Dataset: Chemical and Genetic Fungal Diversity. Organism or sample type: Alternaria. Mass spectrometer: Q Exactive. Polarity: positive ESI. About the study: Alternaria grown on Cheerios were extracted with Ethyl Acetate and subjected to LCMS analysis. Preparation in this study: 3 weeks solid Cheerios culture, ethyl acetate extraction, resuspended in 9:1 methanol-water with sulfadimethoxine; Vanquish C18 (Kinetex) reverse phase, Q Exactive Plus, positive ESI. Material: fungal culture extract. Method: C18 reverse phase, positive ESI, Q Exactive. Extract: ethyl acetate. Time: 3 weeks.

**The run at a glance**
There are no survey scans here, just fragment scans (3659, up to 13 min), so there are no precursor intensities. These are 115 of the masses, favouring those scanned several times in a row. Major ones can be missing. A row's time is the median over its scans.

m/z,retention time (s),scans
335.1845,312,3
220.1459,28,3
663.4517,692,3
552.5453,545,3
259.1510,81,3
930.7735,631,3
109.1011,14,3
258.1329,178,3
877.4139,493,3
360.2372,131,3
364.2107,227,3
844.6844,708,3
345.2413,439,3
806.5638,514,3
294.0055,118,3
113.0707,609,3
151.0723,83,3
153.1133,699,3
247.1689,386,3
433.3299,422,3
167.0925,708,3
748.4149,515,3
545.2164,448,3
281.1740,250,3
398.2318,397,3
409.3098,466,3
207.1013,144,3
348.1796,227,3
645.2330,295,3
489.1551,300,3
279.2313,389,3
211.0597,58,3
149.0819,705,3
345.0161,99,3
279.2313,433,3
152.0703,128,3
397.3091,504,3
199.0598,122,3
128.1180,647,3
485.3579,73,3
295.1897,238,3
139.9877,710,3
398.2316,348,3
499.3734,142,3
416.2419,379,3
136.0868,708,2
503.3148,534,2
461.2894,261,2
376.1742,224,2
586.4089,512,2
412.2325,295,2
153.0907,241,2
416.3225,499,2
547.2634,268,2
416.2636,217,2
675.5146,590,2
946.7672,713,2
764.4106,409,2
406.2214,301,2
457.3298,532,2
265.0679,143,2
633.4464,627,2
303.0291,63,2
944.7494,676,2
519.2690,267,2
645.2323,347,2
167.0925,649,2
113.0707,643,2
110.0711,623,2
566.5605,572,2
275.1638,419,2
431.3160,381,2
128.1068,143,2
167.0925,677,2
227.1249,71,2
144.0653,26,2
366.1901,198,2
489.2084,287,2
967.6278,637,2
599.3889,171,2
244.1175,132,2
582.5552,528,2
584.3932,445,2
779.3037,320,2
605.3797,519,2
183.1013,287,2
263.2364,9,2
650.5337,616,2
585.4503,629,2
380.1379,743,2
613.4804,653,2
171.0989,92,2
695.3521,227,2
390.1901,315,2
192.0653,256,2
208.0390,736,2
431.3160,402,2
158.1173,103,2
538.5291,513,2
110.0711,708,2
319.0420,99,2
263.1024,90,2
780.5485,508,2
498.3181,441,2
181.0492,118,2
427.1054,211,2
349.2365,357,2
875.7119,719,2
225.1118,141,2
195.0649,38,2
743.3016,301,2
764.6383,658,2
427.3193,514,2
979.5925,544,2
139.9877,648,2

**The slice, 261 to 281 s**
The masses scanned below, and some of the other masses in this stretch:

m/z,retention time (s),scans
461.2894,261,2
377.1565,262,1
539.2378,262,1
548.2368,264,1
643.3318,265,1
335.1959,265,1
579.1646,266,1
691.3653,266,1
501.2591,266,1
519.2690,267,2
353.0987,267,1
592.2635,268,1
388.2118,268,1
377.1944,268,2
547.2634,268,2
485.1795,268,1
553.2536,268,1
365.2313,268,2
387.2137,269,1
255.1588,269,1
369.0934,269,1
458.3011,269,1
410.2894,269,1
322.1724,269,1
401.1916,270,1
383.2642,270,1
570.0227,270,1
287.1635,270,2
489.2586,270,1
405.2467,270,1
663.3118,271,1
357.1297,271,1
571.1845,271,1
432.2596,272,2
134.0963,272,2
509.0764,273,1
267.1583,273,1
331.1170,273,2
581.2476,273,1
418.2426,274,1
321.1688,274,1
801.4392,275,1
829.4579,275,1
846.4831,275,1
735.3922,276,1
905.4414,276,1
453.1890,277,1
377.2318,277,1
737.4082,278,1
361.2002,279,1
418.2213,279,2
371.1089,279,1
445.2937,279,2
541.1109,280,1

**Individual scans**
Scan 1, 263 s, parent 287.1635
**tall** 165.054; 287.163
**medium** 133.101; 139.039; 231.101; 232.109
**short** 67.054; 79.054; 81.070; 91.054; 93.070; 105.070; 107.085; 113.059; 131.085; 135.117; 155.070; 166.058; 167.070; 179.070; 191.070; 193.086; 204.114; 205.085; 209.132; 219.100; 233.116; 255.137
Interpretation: Ion formula C18H23O3+; adduct and structure open. Estimated probability 0.99.
Assigned peaks:
- 287.163 C18H23O3+ precursor
- 255.137 C17H19O2+ (CH4O lost)
- 233.116 C14H17O3+ (C4H6 lost)
- 232.109 C14H16O3+•
- 231.101 C14H15O3+ (C4H8 lost)
- 219.100 C13H15O3+ (C5H8 lost)
- 209.132 C16H17+ (C2H6O3 lost)
- 205.085 C12H13O3+ (C6H10 lost)
- 193.086 C11H13O3+ (C7H10 lost)
- 191.070 C11H11O3+ (C7H12 lost)
- 179.070 C10H11O3+
- 167.070 C9H11O3+
- 165.054 C9H9O3+
- 155.070 C8H11O3+
- 139.039 C7H7O3+
- 135.117 C10H15+
- 131.085 C10H11+
- 113.059 C6H9O2+
- 107.085 C8H11+
- 105.070 C8H9+
- 93.070 C7H9+
- 91.054 C7H7+
- 81.070 C6H9+
- 79.054 C6H7+
- 67.054 C5H7+

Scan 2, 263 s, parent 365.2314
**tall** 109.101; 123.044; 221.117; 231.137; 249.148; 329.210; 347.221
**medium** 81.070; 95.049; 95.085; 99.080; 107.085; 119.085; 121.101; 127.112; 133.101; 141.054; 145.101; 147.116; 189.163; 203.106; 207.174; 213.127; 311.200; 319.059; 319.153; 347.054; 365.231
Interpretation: Ion formula C21H33O5+; adduct and structure open. Estimated probability 1.00. Class: Prenol lipids.
Assigned peaks:
- 365.231 C21H33O5+ precursor
- 347.221 C21H31O4+ (H2O lost)
- 329.210 C21H29O3+ (2 H2O lost)
- 311.200 C21H27O2+ (3 H2O lost)
- 249.148 C15H21O3+
- 231.137 C15H19O2+
- 221.117 C13H17O3+
- 207.174 C14H23O+
- 203.106 C13H15O2+
- 189.163 C14H21+
- 147.116 C11H15+
- 145.101 C11H13+
- 141.054 C7H9O3+
- 127.112 C8H15O+
- 123.044 C7H7O2+
- 121.101 C9H13+
- 119.085 C9H11+
- 109.101 C8H13+
- 107.085 C8H11+
- 99.080 C6H11O+
- 95.085 C7H11+
- 95.049 C6H7O+
- 81.070 C6H9+

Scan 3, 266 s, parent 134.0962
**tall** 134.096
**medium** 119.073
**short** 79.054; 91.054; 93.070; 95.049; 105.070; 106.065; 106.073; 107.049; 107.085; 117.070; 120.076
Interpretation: Ion formula C9H12N+; adduct and structure open. May be an in-source fragment. Estimated probability 1.00.
Assigned peaks:
- 134.096 C9H12N+ precursor
- 119.073 C8H9N+•
- 117.070 C9H9+ (NH3 lost)
- 107.085 C8H11+ (HCN lost)
- 106.065 C7H8N+ (C2H4 lost)
- 105.070 C8H9+ (CH3N lost)
- 93.070 C7H9+ (C2H3N lost)
- 91.054 C7H7+ (C2H5N lost)
- 79.054 C6H7+ (C3H5N lost)

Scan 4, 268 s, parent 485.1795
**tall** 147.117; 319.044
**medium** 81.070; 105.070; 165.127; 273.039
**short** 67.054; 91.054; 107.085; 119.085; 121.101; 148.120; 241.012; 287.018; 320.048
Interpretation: Tentative composition C26H29O9+. Another ion of the same compound would help confirm this. Estimated probability 0.79.
Assigned peaks:
- 319.044 C15H11O8+
- 273.039 C14H9O6+
- 165.127 C11H17O+
- 147.117 C11H15+
- 121.101 C9H13+
- 119.085 C9H11+
- 105.070 C8H9+
- 91.054 C7H7+
- 81.070 C6H9+

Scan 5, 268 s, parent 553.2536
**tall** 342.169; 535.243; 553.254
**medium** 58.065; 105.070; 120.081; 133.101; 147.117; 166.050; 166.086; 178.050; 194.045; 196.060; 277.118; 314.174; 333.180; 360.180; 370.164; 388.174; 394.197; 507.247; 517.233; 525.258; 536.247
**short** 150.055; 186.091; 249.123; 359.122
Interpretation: Ion C30H37N2O8+, likely [M+H]+ of C30H36N2O8; structure open. Estimated probability 0.83. Class: Carboxylic acids and derivatives.
Assigned peaks:
- 553.254 C30H37N2O8+ precursor
- 535.243 C30H35N2O7+ (H2O lost)
- 525.258 C29H37N2O7+ (CO lost)
- 517.233 C30H33N2O6+ (2 H2O lost)
- 507.247 C29H35N2O6+ (CH2O2 lost)
- 394.197 C21H30O7+•
- 388.174 C21H26NO6+
- 370.164 C21H24NO5+
- 360.180 C20H26NO5+
- 359.122 C18H19N2O6+
- 342.169 C20H24NO4+
- 333.180 C18H25N2O4+
- 314.174 C19H24NO3+
- 277.118 C14H17N2O4+
- 249.123 C13H17N2O3+
- 196.060 C9H10NO4+
- 194.045 C9H8NO4+
- 186.091 C12H12NO+
- 178.050 C9H8NO3+
- 166.086 C9H12NO2+
- 166.050 C8H8NO3+
- 150.055 C8H8NO2+
- 147.117 C11H15+
- 120.081 C8H10N+
- 105.070 C8H9+
- 58.065 C3H8N+

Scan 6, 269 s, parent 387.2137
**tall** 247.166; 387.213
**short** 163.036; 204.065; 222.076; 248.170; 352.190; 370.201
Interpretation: Ion C21H32NaO5+, likely [M+Na]+ of C21H32O5; structure open. Estimated probability 0.97.
Assigned peaks:
- 387.213 C21H32NaO5+ precursor
- 247.166 C14H24NaO2+
- 163.036 C7H8NaO3+
Ranked candidates for C21H32O5 [M+Na]+:
- Talarolutin B, CC1CC(=O)C2=C(O1)OC1(C)CCC3C(C)(C)C(O)CC(O)C3(C)C1C2: 0.21
- Tricycloalternarene 6a, CC(CCC(O)C(C)(C)O)C1=CCC2(C)OC3=C(CC12)C(=O)CCC3O: 0.11
- Tricycloalternarene E, CC(CO)CCCC(C)C1=CCC2(C)OC3=C(CC12O)C(=O)C(O)CC3: 0.11
- Tricycloalternarene 6b, CC(CCC(O)C(C)(C)O)C1=CCC2(C)OC3=C(CC12)C(=O)C(O)CC3: 0.08
- something else: 0.49

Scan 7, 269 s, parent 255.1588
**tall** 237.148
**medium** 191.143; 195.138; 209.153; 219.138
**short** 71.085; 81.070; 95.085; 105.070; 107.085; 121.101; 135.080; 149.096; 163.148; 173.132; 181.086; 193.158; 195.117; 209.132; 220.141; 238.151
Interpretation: Ion C14H23O4+, likely [M+H]+ of C14H22O4; structure open. Estimated probability 0.95.
Assigned peaks:
- 237.148 C14H21O3+ (H2O lost)
- 219.138 C14H19O2+ (2 H2O lost)
- 209.153 C13H21O2+ (CH2O2 lost)
- 195.138 C12H19O2+ (C2H4O2 lost)
- 191.143 C13H19O+ (CH2O2 + H2O lost)
- 181.086 C10H13O3+ (C4H10O lost)
- 173.132 C13H17+
- 163.148 C12H19+ (C2H4O4 lost)
- 149.096 C10H13O+
- 135.080 C9H11O+
- 121.101 C9H13+
- 107.085 C8H11+

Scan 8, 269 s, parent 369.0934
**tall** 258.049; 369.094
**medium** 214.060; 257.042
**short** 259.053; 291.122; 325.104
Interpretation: Ion C18H18NaO7+, likely [M+Na]+ of C18H18O7; structure open. Estimated probability 0.98.
Assigned peaks:
- 369.094 C18H18NaO7+ precursor
- 325.104 C17H18NaO5+ (CO2 lost)
- 258.049 C12H11NaO5+•
- 257.042 C12H10NaO5+
- 214.060 C11H11NaO3+•

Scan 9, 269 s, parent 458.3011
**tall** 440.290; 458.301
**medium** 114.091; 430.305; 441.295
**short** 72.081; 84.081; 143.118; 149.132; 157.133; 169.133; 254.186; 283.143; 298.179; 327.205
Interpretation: Ion formula C26H40N3O4+; adduct and structure open. Estimated probability 0.96.
Assigned peaks:
- 458.301 C26H40N3O4+ precursor
- 440.290 C26H38N3O3+ (H2O lost)
- 430.305 C25H40N3O3+ (CO lost)
- 327.205 C20H27N2O2+
- 298.179 C19H24NO2+
- 254.186 C13H24N3O2+
- 169.133 C9H17N2O+
- 157.133 C8H17N2O+
- 149.132 C11H17+
- 143.118 C7H15N2O+
- 114.091 C6H12NO+
- 84.081 C5H10N+

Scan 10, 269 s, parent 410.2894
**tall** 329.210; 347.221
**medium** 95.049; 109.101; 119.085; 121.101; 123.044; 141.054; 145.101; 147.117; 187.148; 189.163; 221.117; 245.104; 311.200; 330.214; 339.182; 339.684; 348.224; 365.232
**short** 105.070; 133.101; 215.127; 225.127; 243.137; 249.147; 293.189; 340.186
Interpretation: Ion C23H40NO5+, likely [M+NH4]+ of C23H36O5; structure open. Estimated probability 0.96. Class: Prenol lipids.
Assigned peaks:
- 365.232 C21H33O5+ (C2H7N lost)
- 347.221 C21H31O4+
- 329.210 C21H29O3+
- 311.200 C21H27O2+
- 293.189 C21H25O+
- 249.147 C15H21O3+
- 225.127 C16H17O+
- 221.117 C13H17O3+
- 215.127 C11H19O4+
- 189.163 C14H21+
- 187.148 C14H19+
- 147.117 C11H15+
- 145.101 C11H13+
- 141.054 C7H9O3+
- 123.044 C7H7O2+
- 121.101 C9H13+
- 119.085 C9H11+
- 109.101 C8H13+
- 105.070 C8H9+
- 95.049 C6H7O+

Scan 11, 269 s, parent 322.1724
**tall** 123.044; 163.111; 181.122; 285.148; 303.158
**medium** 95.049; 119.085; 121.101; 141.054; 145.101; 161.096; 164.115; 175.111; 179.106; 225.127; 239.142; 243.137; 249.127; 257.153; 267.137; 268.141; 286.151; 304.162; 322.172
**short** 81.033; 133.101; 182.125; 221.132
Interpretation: Ion formula C18H25O5+; adduct and structure open. The selected precursor is its M+1 isotope peak. Estimated probability 0.92.

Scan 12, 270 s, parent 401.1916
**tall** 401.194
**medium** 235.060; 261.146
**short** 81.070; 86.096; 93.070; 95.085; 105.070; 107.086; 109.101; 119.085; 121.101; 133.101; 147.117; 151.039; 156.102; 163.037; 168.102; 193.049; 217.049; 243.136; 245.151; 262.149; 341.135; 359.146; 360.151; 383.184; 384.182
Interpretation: Ion C21H30NaO6+, likely [M+Na]+ of C21H30O6; structure open. Estimated probability 0.95.
Assigned peaks:
- 401.194 C21H30NaO6+ precursor
- 383.184 C21H28NaO5+ (H2O lost)
- 359.146 C18H24NaO6+ (C3H6 lost)
- 341.135 C18H22NaO5+ (C3H8O lost)
- 261.146 C14H22NaO3+
- 245.151 C14H22NaO2+
- 243.136 C14H20NaO2+
- 235.060 C12H11O5+
- 217.049 C12H9O4+
- 193.049 C10H9O4+
- 163.037 C7H8NaO3+
- 151.039 C8H7O3+
- 147.117 C11H15+
- 121.101 C9H13+
- 119.085 C9H11+
- 109.101 C8H13+
- 107.086 C8H11+
- 105.070 C8H9+
- 95.085 C7H11+
- 93.070 C7H9+
- 81.070 C6H9+

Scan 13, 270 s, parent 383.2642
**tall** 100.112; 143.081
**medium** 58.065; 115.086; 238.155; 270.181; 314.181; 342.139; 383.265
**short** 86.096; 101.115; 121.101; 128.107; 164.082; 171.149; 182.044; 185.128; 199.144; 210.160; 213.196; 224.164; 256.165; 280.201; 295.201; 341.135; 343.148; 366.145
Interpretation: Ion C19H35N4O4+, likely [M+H]+ of C19H34N4O4; structure open. Estimated probability 0.98. Class: Carboxylic acids and derivatives.
Assigned peaks:
- 383.265 C19H35N4O4+ precursor
- 295.201 C16H27N2O3+ (C3H8N2O lost)
- 280.201 C15H26N3O2+
- 270.181 C13H24N3O3+
- 256.165 C12H22N3O3+
- 238.155 C12H20N3O2+
- 213.196 C12H25N2O+
- 210.160 C11H20N3O+
- 185.128 C9H17N2O2+
- 182.044 C8H8NO4+
- 143.081 C6H11N2O2+
- 128.107 C7H14NO+
- 115.086 C5H11N2O+
- 100.112 C6H14N+
- 58.065 C3H8N+

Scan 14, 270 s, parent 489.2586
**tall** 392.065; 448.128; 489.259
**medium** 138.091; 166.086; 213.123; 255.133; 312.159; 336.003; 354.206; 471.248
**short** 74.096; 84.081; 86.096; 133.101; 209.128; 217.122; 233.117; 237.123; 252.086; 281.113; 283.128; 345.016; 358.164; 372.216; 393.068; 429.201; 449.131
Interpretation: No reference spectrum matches. No formula scored well. Mass differences fit H2O to 471.248. By mass alone: 138.091 C8H12NO+, 86.096 C5H12N+, 84.081 C5H10N+, 74.096 C4H12N+.

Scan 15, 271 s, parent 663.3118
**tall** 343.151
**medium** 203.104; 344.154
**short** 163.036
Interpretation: Ion formula C36H48NaO10+; adduct and structure open. Estimated probability 0.92.
Assigned peaks:
- 343.151 C18H24NaO5+
- 203.104 C11H16NaO2+
- 163.036 C7H8NaO3+

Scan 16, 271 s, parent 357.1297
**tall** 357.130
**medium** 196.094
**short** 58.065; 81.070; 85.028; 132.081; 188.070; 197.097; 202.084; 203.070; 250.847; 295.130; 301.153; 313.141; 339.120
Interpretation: Ion C18H22NaO6+, likely [M+Na]+ of C18H22O6; structure open. Estimated probability 0.96.
Assigned peaks:
- 357.130 C18H22NaO6+ precursor
- 339.120 C18H20NaO5+ (H2O lost)
- 313.141 C17H22NaO4+ (CO2 lost)
- 295.130 C17H20NaO3+ (CH2O3 lost)
- 203.070 C12H11O3+
Ranked candidates for C18H22O6 [M+Na]+:
- CC1CCCC(=O)CCC(O)C=Cc2cc(O)cc(O)c2C(=O)O1: 0.06
- 6'-hydroxypestalotiopsone C, CC(O)CCCCCc1cc(=O)c2c(CC(=O)O)cc(O)cc2o1: 0.04
- something else: 0.90

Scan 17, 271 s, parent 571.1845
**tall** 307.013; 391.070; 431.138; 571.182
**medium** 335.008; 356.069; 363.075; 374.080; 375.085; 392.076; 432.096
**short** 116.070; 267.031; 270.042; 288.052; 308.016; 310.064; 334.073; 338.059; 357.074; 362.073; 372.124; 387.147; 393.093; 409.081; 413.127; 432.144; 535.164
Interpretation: Best formula C25H24F2N8O6 as [M+H]+; not identified further.
Assigned peaks:
- 571.182 C25H25F2N8O6+ precursor
- 535.164 C25H21F2N8O4+ (2 H2O lost)
- 432.096 C21H13FN6O4+•
- 362.073 C20H10F2N3O2+
- 338.059 C15H6F2N7O+
- 116.070 C5H10NO2+

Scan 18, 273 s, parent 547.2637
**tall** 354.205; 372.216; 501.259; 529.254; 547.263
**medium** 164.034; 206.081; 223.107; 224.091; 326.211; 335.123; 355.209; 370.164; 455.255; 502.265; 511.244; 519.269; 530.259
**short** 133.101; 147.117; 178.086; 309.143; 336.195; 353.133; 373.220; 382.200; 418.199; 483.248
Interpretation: Ion formula C28H39N2O9+; adduct and structure open. Estimated probability 0.96.
Assigned peaks:
- 547.263 C28H39N2O9+ precursor
- 529.254 C28H37N2O8+ (H2O lost)
- 519.269 C27H39N2O8+ (CO lost)
- 511.244 C28H35N2O7+ (2 H2O lost)
- 502.265 C27H38N2O7+•
- 501.259 C27H37N2O7+ (CH2O2 lost)
- 483.248 C27H35N2O6+ (CH2O2 + H2O lost)
- 455.255 C26H35N2O5+ (C2H4O4 lost)
- 418.199 C26H28NO4+
- 382.200 C23H28NO4+
- 372.216 C22H30NO4+
- 370.164 C21H24NO5+
- 354.205 C22H28NO3+
- 353.133 C16H21N2O7+
- 336.195 C22H26NO2+
- 335.123 C16H19N2O6+
- 326.211 C21H28NO2+
- 309.143 C15H21N2O5+
- 224.091 C11H14NO4+
- 223.107 C11H15N2O3+
- 206.081 C11H12NO3+
- 178.086 C10H12NO2+
- 164.034 C8H6NO3+
- 147.117 C11H15+

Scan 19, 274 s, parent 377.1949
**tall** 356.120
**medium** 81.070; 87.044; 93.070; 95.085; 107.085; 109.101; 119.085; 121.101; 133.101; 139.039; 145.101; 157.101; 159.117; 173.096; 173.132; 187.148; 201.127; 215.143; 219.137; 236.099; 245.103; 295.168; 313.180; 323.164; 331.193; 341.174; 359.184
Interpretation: Tentative composition C21H29O6+. Estimated probability 0.67.
Assigned peaks:
- 359.184 C21H27O5+ (H2O lost)
- 341.174 C21H25O4+ (2 H2O lost)
- 323.164 C21H23O3+ (3 H2O lost)
- 313.180 C20H25O3+ (CH2O2 + H2O lost)
- 295.168 C20H23O2+
- 219.137 C14H19O2+
- 215.143 C15H19O+
- 201.127 C14H17O+
- 187.148 C14H19+
- 173.132 C13H17+
- 173.096 C12H13O+
- 159.117 C12H15+
- 157.101 C12H13+
- 145.101 C11H13+
- 139.039 C7H7O3+
- 121.101 C9H13+
- 119.085 C9H11+
- 109.101 C8H13+
- 107.085 C8H11+
- 95.085 C7H11+
- 93.070 C7H9+
- 87.044 C4H7O2+
- 81.070 C6H9+

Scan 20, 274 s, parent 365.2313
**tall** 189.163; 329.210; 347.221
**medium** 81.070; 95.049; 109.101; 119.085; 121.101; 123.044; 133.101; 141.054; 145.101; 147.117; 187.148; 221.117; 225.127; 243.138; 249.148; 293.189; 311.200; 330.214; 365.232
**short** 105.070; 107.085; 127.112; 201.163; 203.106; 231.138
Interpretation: Comes out with scan 6, and the two masses fit one molecule, C21H32O5, as [M+Na]+ there and [M+H]+ here. The ion is then C21H33O5+.
Assigned peaks:
- 365.232 C21H33O5+ precursor
- 347.221 C21H31O4+ (H2O lost)
- 329.210 C21H29O3+ (2 H2O lost)
- 311.200 C21H27O2+ (3 H2O lost)
- 293.189 C21H25O+
- 249.148 C15H21O3+
- 231.138 C15H19O2+
- 221.117 C13H17O3+
- 203.106 C13H15O2+
- 201.163 C15H21+
- 189.163 C14H21+
- 187.148 C14H19+
- 147.117 C11H15+
- 145.101 C11H13+
- 141.054 C7H9O3+
- 127.112 C8H15O+
- 123.044 C7H7O2+
- 121.101 C9H13+
- 119.085 C9H11+
- 109.101 C8H13+
- 107.085 C8H11+
- 105.070 C8H9+
- 95.049 C6H7O+
- 81.070 C6H9+

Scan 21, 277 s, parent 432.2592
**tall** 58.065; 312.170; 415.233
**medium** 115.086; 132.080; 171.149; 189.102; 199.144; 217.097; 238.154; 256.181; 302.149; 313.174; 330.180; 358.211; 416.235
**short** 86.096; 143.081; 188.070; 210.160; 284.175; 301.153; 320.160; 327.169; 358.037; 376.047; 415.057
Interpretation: [M+NH4]+ of C22H30N4O4; a weak lead is Tentoxin, CC(C)CC1NC(=O)C(C)N(C)C(=O)CNC(=O)C(=Cc2ccccc2)N(C)C1=O or something close to it. Estimated probability 0.66. Class: Carboxylic acids and derivatives.
Assigned peaks:
- 415.233 C22H31N4O4+ (NH3 lost)
- 358.211 C20H28N3O3+ (C2H6N2O lost)
- 330.180 C18H24N3O3+
- 327.169 C19H23N2O3+
- 320.160 C16H22N3O4+
- 312.170 C18H22N3O2+
- 302.149 C16H20N3O3+
- 256.181 C16H22N3+
- 238.154 C12H20N3O2+
- 217.097 C12H13N2O2+
- 210.160 C11H20N3O+
- 199.144 C10H19N2O2+
- 189.102 C11H13N2O+
- 188.070 C11H10NO2+
- 171.149 C9H19N2O+
- 143.081 C6H11N2O2+
- 132.080 C9H10N+
- 115.086 C5H11N2O+
- 86.096 C5H12N+
- 58.065 C3H8N+

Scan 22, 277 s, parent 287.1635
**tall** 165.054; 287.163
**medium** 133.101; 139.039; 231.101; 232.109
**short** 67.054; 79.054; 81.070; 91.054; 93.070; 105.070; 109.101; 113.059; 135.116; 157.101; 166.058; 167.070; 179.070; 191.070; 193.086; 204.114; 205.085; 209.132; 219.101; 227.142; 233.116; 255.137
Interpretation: Ion formula C18H23O3+; adduct and structure open. Estimated probability 0.99.
Assigned peaks:
- 287.163 C18H23O3+ precursor
- 255.137 C17H19O2+ (CH4O lost)
- 233.116 C14H17O3+ (C4H6 lost)
- 232.109 C14H16O3+•
- 231.101 C14H15O3+ (C4H8 lost)
- 219.101 C13H15O3+ (C5H8 lost)
- 209.132 C16H17+ (C2H6O3 lost)
- 205.085 C12H13O3+ (C6H10 lost)
- 193.086 C11H13O3+ (C7H10 lost)
- 191.070 C11H11O3+ (C7H12 lost)
- 179.070 C10H11O3+
- 165.054 C9H9O3+
- 139.039 C7H7O3+
- 135.116 C10H15+
- 105.070 C8H9+
- 93.070 C7H9+
- 91.054 C7H7+
- 81.070 C6H9+
- 79.054 C6H7+

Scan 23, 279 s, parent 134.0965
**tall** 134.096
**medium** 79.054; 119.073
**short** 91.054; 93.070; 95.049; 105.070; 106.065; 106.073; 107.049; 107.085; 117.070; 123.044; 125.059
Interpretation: Ion formula C9H12N+; adduct and structure open. May be an in-source fragment. Estimated probability 1.00.
Assigned peaks:
- 134.096 C9H12N+ precursor
- 119.073 C8H9N+•
- 117.070 C9H9+ (NH3 lost)
- 107.085 C8H11+ (HCN lost)
- 106.065 C7H8N+ (C2H4 lost)
- 105.070 C8H9+ (CH3N lost)
- 93.070 C7H9+ (C2H3N lost)
- 91.054 C7H7+ (C2H5N lost)
- 79.054 C6H7+ (C3H5N lost)

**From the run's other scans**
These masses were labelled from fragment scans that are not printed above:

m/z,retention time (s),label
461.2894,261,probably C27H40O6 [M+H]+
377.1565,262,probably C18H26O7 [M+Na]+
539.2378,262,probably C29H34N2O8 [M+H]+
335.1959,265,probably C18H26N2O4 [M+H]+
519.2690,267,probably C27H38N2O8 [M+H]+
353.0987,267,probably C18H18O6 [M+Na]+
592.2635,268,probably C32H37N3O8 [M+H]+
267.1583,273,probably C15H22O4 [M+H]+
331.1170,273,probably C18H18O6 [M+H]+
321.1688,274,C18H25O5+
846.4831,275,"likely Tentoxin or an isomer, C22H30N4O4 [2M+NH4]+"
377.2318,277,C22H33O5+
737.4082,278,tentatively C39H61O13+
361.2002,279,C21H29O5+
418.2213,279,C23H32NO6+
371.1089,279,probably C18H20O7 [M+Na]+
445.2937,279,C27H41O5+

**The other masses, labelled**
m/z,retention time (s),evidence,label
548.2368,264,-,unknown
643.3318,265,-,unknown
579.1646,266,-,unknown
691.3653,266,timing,probably [2M+Na]+ of the molecule that gives 335.1959 (C18H26N2O4)
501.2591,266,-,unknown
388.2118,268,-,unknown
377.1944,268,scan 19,tentatively C21H29O6+
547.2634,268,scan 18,C28H39N2O9+
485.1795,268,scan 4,tentatively C26H29O9+
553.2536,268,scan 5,probably C30H36N2O8 [M+H]+
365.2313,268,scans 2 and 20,probably C21H32O5 [M+H]+
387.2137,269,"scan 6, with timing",probably [M+Na]+ of the molecule that gives 365.2313 (C21H32O5)
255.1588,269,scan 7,probably C14H22O4 [M+H]+
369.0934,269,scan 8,probably C18H18O7 [M+Na]+
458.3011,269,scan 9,C26H40N3O4+
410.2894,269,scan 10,probably C23H36O5 [M+NH4]+
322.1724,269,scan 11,perhaps an isotope peak of C18H25O5+
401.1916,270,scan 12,probably C21H30O6 [M+Na]+
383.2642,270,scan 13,probably C19H34N4O4 [M+H]+
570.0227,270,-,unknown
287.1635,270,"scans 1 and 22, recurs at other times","C18H23O3+ (perhaps background, or a peak's tail)"
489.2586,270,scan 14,unknown
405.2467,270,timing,probably [M+Na]+ of the molecule that gives 383.2642 (C19H34N4O4)
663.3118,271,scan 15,C36H48NaO10+
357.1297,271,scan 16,probably C18H22O6 [M+Na]+
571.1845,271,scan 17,probably C25H24F2N8O6 [M+H]+
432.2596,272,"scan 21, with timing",probably [M+NH4]+ of the molecule that gives 846.4831 (likely Tentoxin or an isomer)
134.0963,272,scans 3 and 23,C9H12N+
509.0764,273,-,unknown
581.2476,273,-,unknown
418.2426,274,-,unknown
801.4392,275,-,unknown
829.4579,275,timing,probably [2M+H]+ of the molecule that gives 846.4831 (likely Tentoxin or an isomer)
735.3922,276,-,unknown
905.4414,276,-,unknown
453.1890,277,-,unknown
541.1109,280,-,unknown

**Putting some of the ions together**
- At 265 s, 2 masses probably come from one molecule, C18H26N2O4: 335.1959 [M+H]+ and 691.3653 [2M+Na]+.
- At 268 s, 2 masses probably come from one molecule, C21H32O5: 365.2313 [M+H]+ and 387.2137 [M+Na]+.
- At 270 s, 2 masses probably come from one molecule, C19H34N4O4: 383.2642 [M+H]+ and 405.2467 [M+Na]+.
- At 275 s, 3 masses probably come from one molecule, likely Tentoxin or an isomer (C22H30N4O4): 846.4831 [2M+NH4]+, 432.2596 [M+NH4]+ and 829.4579 [2M+H]+.